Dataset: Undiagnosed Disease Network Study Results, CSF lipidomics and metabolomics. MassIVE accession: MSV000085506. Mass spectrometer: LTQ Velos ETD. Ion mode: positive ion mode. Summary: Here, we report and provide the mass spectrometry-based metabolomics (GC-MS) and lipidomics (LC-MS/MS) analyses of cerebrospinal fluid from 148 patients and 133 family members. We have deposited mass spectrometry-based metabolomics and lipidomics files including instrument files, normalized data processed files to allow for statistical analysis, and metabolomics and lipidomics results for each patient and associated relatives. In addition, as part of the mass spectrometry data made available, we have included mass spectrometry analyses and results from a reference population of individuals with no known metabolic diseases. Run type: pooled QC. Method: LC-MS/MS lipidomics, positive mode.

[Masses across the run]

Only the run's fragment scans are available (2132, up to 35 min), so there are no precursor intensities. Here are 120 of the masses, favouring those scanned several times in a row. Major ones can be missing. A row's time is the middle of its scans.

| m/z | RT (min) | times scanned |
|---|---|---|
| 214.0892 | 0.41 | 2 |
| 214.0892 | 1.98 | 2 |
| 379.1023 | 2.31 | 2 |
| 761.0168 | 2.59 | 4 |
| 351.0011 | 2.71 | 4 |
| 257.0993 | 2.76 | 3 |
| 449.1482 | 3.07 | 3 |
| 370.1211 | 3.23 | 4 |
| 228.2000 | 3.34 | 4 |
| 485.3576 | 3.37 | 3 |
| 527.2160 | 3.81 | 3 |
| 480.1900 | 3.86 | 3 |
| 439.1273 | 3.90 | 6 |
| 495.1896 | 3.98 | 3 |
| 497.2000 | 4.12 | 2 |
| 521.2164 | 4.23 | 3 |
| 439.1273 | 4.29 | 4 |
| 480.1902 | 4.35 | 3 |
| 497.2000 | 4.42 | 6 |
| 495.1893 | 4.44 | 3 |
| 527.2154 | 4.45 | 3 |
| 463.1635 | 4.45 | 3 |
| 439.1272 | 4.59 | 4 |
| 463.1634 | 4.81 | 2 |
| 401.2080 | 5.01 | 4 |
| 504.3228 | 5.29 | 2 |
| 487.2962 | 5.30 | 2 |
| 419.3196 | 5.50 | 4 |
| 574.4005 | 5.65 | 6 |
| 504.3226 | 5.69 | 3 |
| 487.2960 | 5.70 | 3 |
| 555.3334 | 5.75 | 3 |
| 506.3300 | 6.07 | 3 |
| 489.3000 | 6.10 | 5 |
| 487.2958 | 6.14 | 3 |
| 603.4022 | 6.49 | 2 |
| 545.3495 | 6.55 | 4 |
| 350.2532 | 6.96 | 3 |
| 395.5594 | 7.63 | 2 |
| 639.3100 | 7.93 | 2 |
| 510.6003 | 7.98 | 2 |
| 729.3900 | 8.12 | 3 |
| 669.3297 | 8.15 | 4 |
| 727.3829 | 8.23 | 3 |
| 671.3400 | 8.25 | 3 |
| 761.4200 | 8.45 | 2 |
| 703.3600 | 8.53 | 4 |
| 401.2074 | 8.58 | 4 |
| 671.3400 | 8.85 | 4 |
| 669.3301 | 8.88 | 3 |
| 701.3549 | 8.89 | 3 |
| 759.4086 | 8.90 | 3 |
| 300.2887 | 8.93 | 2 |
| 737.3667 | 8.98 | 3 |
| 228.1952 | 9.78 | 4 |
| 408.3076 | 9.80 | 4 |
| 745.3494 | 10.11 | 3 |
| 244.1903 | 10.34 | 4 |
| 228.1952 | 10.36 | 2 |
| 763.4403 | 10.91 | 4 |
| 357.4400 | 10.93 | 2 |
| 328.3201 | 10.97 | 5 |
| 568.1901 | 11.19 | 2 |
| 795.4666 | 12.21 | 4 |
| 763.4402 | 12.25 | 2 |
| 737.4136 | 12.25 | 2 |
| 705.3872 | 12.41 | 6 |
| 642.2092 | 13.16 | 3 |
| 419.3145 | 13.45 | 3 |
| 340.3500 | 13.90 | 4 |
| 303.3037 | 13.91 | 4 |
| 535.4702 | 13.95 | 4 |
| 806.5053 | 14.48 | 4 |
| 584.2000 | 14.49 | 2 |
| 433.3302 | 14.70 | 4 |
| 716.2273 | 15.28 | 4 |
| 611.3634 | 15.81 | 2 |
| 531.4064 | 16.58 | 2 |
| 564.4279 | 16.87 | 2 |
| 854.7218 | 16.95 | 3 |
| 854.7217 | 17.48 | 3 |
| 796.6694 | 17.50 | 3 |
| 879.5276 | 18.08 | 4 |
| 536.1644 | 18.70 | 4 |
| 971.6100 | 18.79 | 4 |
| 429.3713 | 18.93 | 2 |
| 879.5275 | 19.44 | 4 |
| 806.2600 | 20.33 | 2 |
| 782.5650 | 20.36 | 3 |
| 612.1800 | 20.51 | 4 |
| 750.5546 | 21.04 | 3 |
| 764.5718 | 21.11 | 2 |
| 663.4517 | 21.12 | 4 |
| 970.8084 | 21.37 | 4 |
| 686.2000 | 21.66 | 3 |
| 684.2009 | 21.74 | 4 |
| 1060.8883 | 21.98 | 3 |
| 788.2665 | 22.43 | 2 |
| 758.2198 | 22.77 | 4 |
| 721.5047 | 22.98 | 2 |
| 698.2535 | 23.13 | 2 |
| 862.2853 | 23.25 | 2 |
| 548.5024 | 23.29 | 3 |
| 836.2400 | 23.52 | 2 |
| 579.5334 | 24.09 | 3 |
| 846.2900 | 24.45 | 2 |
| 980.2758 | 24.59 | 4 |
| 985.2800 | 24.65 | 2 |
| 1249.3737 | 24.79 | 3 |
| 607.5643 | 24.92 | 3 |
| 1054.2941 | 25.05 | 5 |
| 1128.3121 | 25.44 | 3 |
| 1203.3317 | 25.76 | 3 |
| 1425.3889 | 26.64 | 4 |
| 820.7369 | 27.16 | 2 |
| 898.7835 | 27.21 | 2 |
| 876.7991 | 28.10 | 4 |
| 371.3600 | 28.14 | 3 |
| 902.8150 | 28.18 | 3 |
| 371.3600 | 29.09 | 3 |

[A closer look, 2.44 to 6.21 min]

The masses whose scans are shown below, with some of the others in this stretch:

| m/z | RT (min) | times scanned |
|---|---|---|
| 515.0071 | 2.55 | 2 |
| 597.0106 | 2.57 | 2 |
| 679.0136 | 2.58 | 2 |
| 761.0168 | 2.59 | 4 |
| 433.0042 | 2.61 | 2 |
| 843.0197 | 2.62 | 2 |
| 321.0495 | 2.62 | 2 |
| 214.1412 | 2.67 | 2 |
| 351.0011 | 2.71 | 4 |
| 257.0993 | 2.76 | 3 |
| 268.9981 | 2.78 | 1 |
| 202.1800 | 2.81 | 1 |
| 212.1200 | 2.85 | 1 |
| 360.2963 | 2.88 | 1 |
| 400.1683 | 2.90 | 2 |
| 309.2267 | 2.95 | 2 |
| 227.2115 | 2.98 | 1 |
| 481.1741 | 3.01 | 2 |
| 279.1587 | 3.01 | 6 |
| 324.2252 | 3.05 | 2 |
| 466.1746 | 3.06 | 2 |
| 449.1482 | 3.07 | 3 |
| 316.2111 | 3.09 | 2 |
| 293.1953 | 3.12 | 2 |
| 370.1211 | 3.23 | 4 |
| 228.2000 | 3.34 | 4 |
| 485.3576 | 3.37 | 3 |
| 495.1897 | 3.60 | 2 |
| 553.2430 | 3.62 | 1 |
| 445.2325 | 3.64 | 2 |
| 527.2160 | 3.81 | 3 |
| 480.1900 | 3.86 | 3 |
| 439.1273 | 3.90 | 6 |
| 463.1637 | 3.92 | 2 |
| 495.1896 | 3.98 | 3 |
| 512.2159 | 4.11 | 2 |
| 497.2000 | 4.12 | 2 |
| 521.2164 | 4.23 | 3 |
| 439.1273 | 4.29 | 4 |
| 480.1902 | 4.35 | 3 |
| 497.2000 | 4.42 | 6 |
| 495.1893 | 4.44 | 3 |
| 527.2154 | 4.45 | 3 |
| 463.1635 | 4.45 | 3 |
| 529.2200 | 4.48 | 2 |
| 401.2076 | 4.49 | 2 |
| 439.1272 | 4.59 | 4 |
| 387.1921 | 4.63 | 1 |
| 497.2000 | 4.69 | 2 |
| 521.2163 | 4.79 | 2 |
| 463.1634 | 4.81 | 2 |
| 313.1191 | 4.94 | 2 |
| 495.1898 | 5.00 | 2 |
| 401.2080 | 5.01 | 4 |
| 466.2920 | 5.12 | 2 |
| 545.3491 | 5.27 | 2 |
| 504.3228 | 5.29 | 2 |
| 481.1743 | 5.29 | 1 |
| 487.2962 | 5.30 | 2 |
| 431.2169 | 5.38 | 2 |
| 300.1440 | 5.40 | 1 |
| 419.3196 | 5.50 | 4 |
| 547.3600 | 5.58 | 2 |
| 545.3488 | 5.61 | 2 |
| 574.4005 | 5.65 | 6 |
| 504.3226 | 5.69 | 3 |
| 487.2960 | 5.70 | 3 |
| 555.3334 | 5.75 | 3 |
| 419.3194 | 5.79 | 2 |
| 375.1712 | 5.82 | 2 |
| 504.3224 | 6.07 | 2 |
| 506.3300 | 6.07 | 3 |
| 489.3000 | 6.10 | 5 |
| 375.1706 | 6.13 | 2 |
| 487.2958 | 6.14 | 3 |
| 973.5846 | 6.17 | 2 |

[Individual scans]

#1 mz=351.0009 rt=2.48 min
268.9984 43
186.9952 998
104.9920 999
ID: Reads as salt cluster ion (C8H12O8Na5+). Confidence 0.97.

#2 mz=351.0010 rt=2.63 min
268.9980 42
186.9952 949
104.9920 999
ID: Reads as salt cluster ion (C8H12O8Na5+). Confidence 0.97.

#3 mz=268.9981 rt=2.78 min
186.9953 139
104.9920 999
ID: Reads as salt cluster ion (C6H9O6Na4+). Confidence 0.97.

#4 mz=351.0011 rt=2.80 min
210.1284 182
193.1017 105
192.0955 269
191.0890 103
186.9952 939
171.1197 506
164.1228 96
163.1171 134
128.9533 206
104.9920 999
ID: Reads as salt cluster ion (C8H12O8Na5+). This scan alone may not settle the call. Confidence 0.95.

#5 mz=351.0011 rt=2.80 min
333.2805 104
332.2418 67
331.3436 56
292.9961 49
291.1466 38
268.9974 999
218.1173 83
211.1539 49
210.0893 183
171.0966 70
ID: Reads as salt cluster ion (C8H12O8Na5+). This scan alone may not settle the call. Confidence 0.95.

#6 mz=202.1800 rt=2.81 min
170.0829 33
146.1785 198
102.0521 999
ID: Tentative composition C11H24NO2+. Some main peaks are unassigned, so the spectrum may be mixed.

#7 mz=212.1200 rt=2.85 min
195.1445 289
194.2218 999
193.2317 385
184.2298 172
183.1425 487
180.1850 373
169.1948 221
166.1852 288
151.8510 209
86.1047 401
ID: No confident formula. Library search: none.

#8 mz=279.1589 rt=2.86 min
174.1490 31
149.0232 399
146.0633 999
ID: Composition C16H23O4+; not identified further. This scan alone may not settle the call.

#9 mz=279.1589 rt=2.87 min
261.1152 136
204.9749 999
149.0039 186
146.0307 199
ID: Composition C16H23O4+; not identified further. This scan alone may not settle the call. Some main peaks are unassigned, so the spectrum may be mixed.

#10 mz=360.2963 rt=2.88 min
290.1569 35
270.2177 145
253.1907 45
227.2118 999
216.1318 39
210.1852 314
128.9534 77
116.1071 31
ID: No confident formula. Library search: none.

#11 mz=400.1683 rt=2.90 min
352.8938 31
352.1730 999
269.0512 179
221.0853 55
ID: Tentative composition C21H26N3O3S+. This scan alone may not settle the call. Some main peaks are unassigned, so the spectrum may be mixed.

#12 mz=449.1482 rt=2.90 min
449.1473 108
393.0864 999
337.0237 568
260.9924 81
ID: Neutral losses: C4H8 to 393.0864. Candidate ion formulas, none certain: C19H31O8P2+, score 0.19. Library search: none.

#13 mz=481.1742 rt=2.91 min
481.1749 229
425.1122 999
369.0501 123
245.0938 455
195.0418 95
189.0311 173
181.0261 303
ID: Neutral losses: C4H8 to 425.1122. Candidate ion formulas, none certain: C20H35O9P2+, score 0.44; C25H31NaO6P+, score 0.17. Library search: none.

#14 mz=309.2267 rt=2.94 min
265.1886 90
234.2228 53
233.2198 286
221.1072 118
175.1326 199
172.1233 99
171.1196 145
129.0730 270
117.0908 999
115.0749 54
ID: C15H33O6+; most likely C15H32O6 as [M+H]+. No structure assigned. Confidence 0.89.
Assigned peaks: 115.0749 = C6H11O2+; 117.0908 = C6H13O2+; 175.1326 = C9H19O3+
Candidates for C15H32O6 [M+H]+, with the chance of each: PPG (5), CC(O)COC(C)COC(C)COC(C)COC(C)CO, p=0.08; OCCCOCCCOCCCOCCCOCCCO, p=0.07; not listed, p=0.85

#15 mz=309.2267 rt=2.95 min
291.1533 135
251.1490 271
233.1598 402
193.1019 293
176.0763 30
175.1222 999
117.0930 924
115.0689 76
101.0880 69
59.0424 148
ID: Composition C15H33O6+; not identified further. This scan alone may not settle the call. Some main peaks are unassigned, so the spectrum may be mixed.

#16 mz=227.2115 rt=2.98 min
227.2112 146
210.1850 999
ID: C13H27N2O+; most likely C13H26N2O as [M+H]+. No structure assigned. Confidence 0.89.
Assigned peaks: 210.1850 = C13H24NO+; 227.2112 = C13H27N2O+ (precursor)
Candidates for C13H26N2O [M+H]+, with the chance of each: CC1(C)CC2(CCCN(CCN)C2)CCO1, p=0.11; not listed, p=0.89

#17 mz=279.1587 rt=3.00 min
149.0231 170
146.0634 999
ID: Composition C16H23O4+; not identified further. This scan alone may not settle the call. Some main peaks are unassigned, so the spectrum may be mixed.

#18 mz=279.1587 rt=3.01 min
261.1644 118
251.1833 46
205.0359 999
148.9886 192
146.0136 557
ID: Composition C16H23O4+; not identified further. This scan alone may not settle the call. Some main peaks are unassigned, so the spectrum may be mixed.

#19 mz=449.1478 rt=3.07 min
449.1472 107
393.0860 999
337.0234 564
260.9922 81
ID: Neutral losses: C4H8 to 393.0860. Candidate ion formulas, none certain: C19H31O8P2+, score 0.49; C24H27NaO5P+, score 0.11. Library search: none.

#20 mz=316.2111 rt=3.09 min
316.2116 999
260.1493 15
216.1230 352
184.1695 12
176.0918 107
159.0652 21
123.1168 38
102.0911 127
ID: Tentatively COC(=O)CCC(=O)OCCN1C(C)(C)CC(O)CC1(C)C (C16H29NO5, [M+H]+). Confidence 0.64.
Assigned peaks: 102.0911 = C5H12NO+; 123.1168 = C9H15+; 159.0652 = C7H11O4+; 176.0918 = C7H14NO4+; 216.1230 = C10H18NO4+; 260.1493 = C12H22NO5+; 316.2116 = C16H30NO5+ (precursor)
Candidates for C16H29NO5 [M+H]+, with the chance of each: COC(=O)CCC(=O)OCCN1C(C)(C)CC(O)CC1(C)C, p=0.64; C=C(CC(=O)OC)OOCCN1C(C)(C)CC(O)CC1(C)C, p=0.06; COC(=O)CCC(=O)OCCN1C(C)(C)CCC(O)C1(C)C, p=0.03; not listed, p=0.27

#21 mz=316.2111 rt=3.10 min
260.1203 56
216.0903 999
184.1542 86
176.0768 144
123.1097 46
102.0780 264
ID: Composition C16H30NO5+; not identified further. This scan alone may not settle the call. Some main peaks are unassigned, so the spectrum may be mixed.

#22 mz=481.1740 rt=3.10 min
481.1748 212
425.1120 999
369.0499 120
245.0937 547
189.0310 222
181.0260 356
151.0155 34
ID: Neutral losses: C4H8 to 425.1120. Candidate ion formulas, none certain: C20H35O9P2+, score 0.48; C25H31NaO6P+, score 0.23. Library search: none.

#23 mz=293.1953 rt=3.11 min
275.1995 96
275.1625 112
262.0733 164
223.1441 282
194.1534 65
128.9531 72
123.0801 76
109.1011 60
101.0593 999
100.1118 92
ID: C14H29O6+; most likely C14H28O6 as [M+H]+. No structure assigned. Confidence 0.82.
Assigned peaks: 101.0593 = C5H9O2+; 109.1011 = C8H13+; 123.0801 = C8H11O+

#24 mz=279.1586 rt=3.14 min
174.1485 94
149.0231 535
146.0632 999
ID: Composition C16H23O4+; not identified further. This scan alone may not settle the call.

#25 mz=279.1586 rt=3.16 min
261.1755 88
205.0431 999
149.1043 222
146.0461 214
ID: Composition C16H23O4+; not identified further. This scan alone may not settle the call. Some main peaks are unassigned, so the spectrum may be mixed.

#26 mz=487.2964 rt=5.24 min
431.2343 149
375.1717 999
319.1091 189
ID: Tentatively CC(C)(C)c1cc2c(c(C(C)(C)C)c1)OP(=O)(O)Oc1c(cc(C(C)(C)C)cc1C(C)(C)C)C2 (C29H43O4P, [M+H]+). Confidence 0.54. Likely class: Organic phosphoric acids and derivatives.
Assigned peaks: 319.1091 = C17H20O4P+; 375.1717 = C21H28O4P+; 431.2343 = C25H36O4P+
Candidates for C29H43O4P [M+H]+, with the chance of each: CC(C)(C)c1cc2c(c(C(C)(C)C)c1)OP(=O)(O)Oc1c(cc(C(C)(C)C)cc1C(C)(C)C)C2, p=0.54; CC(C)(C)c1ccc2c(C(C)(C)C)c1Cc1c(C(C)(C)C)ccc(c1C(C)(C)C)OP(=O)(O)O2, p=0.04; COP1(=O)Oc2c(cc(C(C)(C)C)cc2C(C)(C)C)-c2cc(C(C)(C)C)cc(C(C)(C)C)c2O1, p=0.04; CC(C)(C)c1cc2c(c(C(C)(C)C)c1)Cc1c(cc(C(C)(C)C)cc1C(C)(C)C)OP(=O)(O)O2, p=0.04; not listed, p=0.34

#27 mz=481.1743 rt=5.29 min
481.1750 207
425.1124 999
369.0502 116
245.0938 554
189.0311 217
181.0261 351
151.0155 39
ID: Neutral losses: C4H8 to 425.1124. Candidate ion formulas, none certain: C20H35O9P2+, score 0.28; C25H31NaO6P+, score 0.12. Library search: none.

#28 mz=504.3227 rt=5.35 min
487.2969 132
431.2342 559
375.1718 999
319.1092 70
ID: Comes out with scan 26, and the two masses fit one molecule, C29H43O4P, as [M+H]+ there and [M+NH4]+ here. That would make the ion C29H47NO4P+.
Assigned peaks: 319.1092 = C17H20O4P+; 375.1718 = C21H28O4P+; 431.2342 = C25H36O4P+; 487.2969 = C29H44O4P+
Candidates for C29H43O4P [M+NH4]+, with the chance of each: CC(C)(C)c1cc2c(c(C(C)(C)C)c1)OP(=O)(O)Oc1c(cc(C(C)(C)C)cc1C(C)(C)C)C2, p=0.47; not listed, p=0.53

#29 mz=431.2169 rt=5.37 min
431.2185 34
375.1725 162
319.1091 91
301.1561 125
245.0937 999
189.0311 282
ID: Candidate ion formulas, none certain: C21H36O7P+, score 0.15. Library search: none.

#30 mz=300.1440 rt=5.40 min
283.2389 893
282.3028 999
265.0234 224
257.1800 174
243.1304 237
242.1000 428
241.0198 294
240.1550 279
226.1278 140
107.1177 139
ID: No confident formula. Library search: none.

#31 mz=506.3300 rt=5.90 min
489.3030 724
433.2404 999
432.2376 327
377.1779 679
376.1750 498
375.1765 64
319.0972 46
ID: Tentative composition C29H47NO4P+. The selected precursor is its M+2 isotope peak.

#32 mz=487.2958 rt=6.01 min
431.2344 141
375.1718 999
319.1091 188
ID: Tentatively CC(C)(C)c1cc2c(c(C(C)(C)C)c1)OP(=O)(O)Oc1c(cc(C(C)(C)C)cc1C(C)(C)C)C2 (C29H43O4P, [M+H]+). Confidence 0.54. Likely class: Organic phosphoric acids and derivatives.
Assigned peaks: 319.1091 = C17H20O4P+; 375.1718 = C21H28O4P+; 431.2344 = C25H36O4P+
Candidates for C29H43O4P [M+H]+, with the chance of each: CC(C)(C)c1cc2c(c(C(C)(C)C)c1)OP(=O)(O)Oc1c(cc(C(C)(C)C)cc1C(C)(C)C)C2, p=0.54; CC(C)(C)c1ccc2c(C(C)(C)C)c1Cc1c(C(C)(C)C)ccc(c1C(C)(C)C)OP(=O)(O)O2, p=0.04; COP1(=O)Oc2c(cc(C(C)(C)C)cc2C(C)(C)C)-c2cc(C(C)(C)C)cc(C(C)(C)C)c2O1, p=0.04; CC(C)(C)c1cc2c(c(C(C)(C)C)c1)Cc1c(cc(C(C)(C)C)cc1C(C)(C)C)OP(=O)(O)O2, p=0.04; not listed, p=0.34

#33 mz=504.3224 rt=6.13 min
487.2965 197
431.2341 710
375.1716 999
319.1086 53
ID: Comes out with scan 32, and together they fit one molecule, C29H43O4P, as [M+H]+ there and [M+NH4]+ here. That would make the ion C29H47NO4P+.
Assigned peaks: 319.1086 = C17H20O4P+; 375.1716 = C21H28O4P+; 431.2341 = C25H36O4P+; 487.2965 = C29H44O4P+
Candidates for C29H43O4P [M+NH4]+, with the chance of each: CC(C)(C)c1cc2c(c(C(C)(C)C)c1)OP(=O)(O)Oc1c(cc(C(C)(C)C)cc1C(C)(C)C)C2, p=0.47; not listed, p=0.53

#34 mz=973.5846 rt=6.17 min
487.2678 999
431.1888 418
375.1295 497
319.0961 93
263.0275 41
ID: Comes out with scan 32, and together they fit one molecule, C29H43O4P, as [M+H]+ there and [2M+H]+ here. The ion is then C58H87O8P2+.
Assigned peaks: 319.0961 = C20H15O4+; 431.1888 = C24H33O3P2+

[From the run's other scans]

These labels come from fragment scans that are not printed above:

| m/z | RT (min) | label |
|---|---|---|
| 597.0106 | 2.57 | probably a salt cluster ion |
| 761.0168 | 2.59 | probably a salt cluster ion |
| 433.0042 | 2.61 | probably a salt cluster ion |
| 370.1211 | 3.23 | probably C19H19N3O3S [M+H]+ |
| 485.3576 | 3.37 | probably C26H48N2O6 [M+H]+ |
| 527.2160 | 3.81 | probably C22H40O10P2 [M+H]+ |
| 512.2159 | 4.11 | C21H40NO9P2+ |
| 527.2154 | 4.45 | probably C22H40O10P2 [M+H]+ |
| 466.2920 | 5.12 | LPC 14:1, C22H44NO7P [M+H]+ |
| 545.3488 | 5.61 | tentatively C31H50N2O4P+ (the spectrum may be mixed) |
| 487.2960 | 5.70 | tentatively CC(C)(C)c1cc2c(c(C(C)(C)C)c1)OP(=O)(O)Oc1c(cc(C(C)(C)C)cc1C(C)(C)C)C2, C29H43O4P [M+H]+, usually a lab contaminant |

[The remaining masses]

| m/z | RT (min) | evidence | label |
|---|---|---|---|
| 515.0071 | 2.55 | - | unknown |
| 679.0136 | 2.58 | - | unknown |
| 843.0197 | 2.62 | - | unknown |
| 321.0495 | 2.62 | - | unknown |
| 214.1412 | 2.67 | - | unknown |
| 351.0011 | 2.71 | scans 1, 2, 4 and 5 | probably a salt cluster ion |
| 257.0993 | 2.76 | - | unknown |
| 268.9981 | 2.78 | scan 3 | probably a salt cluster ion |
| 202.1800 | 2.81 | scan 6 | tentatively C11H24NO2+ (the spectrum may be mixed) |
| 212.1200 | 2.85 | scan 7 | unknown |
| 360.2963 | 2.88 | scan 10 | unknown |
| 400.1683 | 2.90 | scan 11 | tentatively C21H26N3O3S+ (the spectrum may be mixed) |
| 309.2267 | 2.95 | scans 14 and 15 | probably C15H32O6 [M+H]+ |
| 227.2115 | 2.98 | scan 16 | probably C13H26N2O [M+H]+ |
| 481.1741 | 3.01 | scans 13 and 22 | unknown |
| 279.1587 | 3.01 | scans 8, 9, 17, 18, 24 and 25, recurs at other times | probably C16H23O4+ (perhaps background, or a peak's tail) |
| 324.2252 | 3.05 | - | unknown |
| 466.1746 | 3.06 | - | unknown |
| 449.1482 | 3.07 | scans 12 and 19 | unknown |
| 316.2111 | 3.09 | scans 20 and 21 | tentatively COC(=O)CCC(=O)OCCN1C(C)(C)CC(O)CC1(C)C, C16H29NO5 [M+H]+, usually a lab contaminant |
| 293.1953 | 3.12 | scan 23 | probably C14H28O6 [M+H]+ |
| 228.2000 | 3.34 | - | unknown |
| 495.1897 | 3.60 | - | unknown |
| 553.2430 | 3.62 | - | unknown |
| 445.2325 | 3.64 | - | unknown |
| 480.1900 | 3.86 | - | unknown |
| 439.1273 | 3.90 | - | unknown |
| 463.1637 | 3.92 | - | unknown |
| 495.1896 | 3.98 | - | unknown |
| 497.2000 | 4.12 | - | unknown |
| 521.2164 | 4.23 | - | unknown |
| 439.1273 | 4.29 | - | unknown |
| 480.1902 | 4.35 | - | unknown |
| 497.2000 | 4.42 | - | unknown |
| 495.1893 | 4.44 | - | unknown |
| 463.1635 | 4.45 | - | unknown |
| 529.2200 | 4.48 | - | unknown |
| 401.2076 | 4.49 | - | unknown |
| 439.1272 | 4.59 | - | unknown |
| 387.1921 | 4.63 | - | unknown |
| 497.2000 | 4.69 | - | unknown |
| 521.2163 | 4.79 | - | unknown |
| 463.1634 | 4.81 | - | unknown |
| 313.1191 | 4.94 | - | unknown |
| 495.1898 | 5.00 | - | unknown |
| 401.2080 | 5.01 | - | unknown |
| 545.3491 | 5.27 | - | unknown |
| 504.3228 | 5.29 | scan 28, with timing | probably [M+NH4]+ of the molecule that gives 487.2962 (C29H43O4P), usually a lab contaminant |
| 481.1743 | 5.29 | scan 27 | unknown |
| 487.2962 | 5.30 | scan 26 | tentatively CC(C)(C)c1cc2c(c(C(C)(C)C)c1)OP(=O)(O)Oc1c(cc(C(C)(C)C)cc1C(C)(C)C)C2, C29H43O4P [M+H]+, usually a lab contaminant |
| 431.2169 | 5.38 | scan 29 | unknown |
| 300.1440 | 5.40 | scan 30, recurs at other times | unknown (perhaps background, or a peak's tail) |
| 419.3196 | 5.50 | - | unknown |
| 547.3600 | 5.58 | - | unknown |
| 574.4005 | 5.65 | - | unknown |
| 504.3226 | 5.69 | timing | probably [M+NH4]+ of the molecule that gives 487.2960 (C29H43O4P), usually a lab contaminant |
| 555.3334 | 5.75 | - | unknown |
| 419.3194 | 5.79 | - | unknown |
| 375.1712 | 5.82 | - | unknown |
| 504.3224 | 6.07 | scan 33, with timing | probably [M+NH4]+ of the molecule that gives 487.2958 (C29H43O4P), usually a lab contaminant |
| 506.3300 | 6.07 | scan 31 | perhaps an isotope peak of C29H47NO4P+ |
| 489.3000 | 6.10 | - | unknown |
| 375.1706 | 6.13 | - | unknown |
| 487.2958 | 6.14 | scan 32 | tentatively CC(C)(C)c1cc2c(c(C(C)(C)C)c1)OP(=O)(O)Oc1c(cc(C(C)(C)C)cc1C(C)(C)C)C2, C29H43O4P [M+H]+, usually a lab contaminant |
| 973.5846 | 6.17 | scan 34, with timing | probably [2M+H]+ of the molecule that gives 487.2958 (C29H43O4P), usually a lab contaminant |

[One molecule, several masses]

- At 5.30 min, 2 masses probably come from one molecule, tentatively CC(C)(C)c1cc2c(c(C(C)(C)C)c1)OP(=O)(O)Oc1c(cc(C(C)(C)C)cc1C(C)(C)C)C2 (C29H43O4P), usually a lab contaminant: 487.2962 [M+H]+ and 504.3228 [M+NH4]+.
- At 5.70 min, 2 masses probably come from one molecule, tentatively CC(C)(C)c1cc2c(c(C(C)(C)C)c1)OP(=O)(O)Oc1c(cc(C(C)(C)C)cc1C(C)(C)C)C2 (C29H43O4P), usually a lab contaminant: 487.2960 [M+H]+ and 504.3226 [M+NH4]+.
- At 6.14 min, 3 masses probably come from one molecule, tentatively CC(C)(C)c1cc2c(c(C(C)(C)C)c1)OP(=O)(O)Oc1c(cc(C(C)(C)C)cc1C(C)(C)C)C2 (C29H43O4P), usually a lab contaminant: 487.2958 [M+H]+, 504.3224 [M+NH4]+ and 973.5846 [2M+H]+.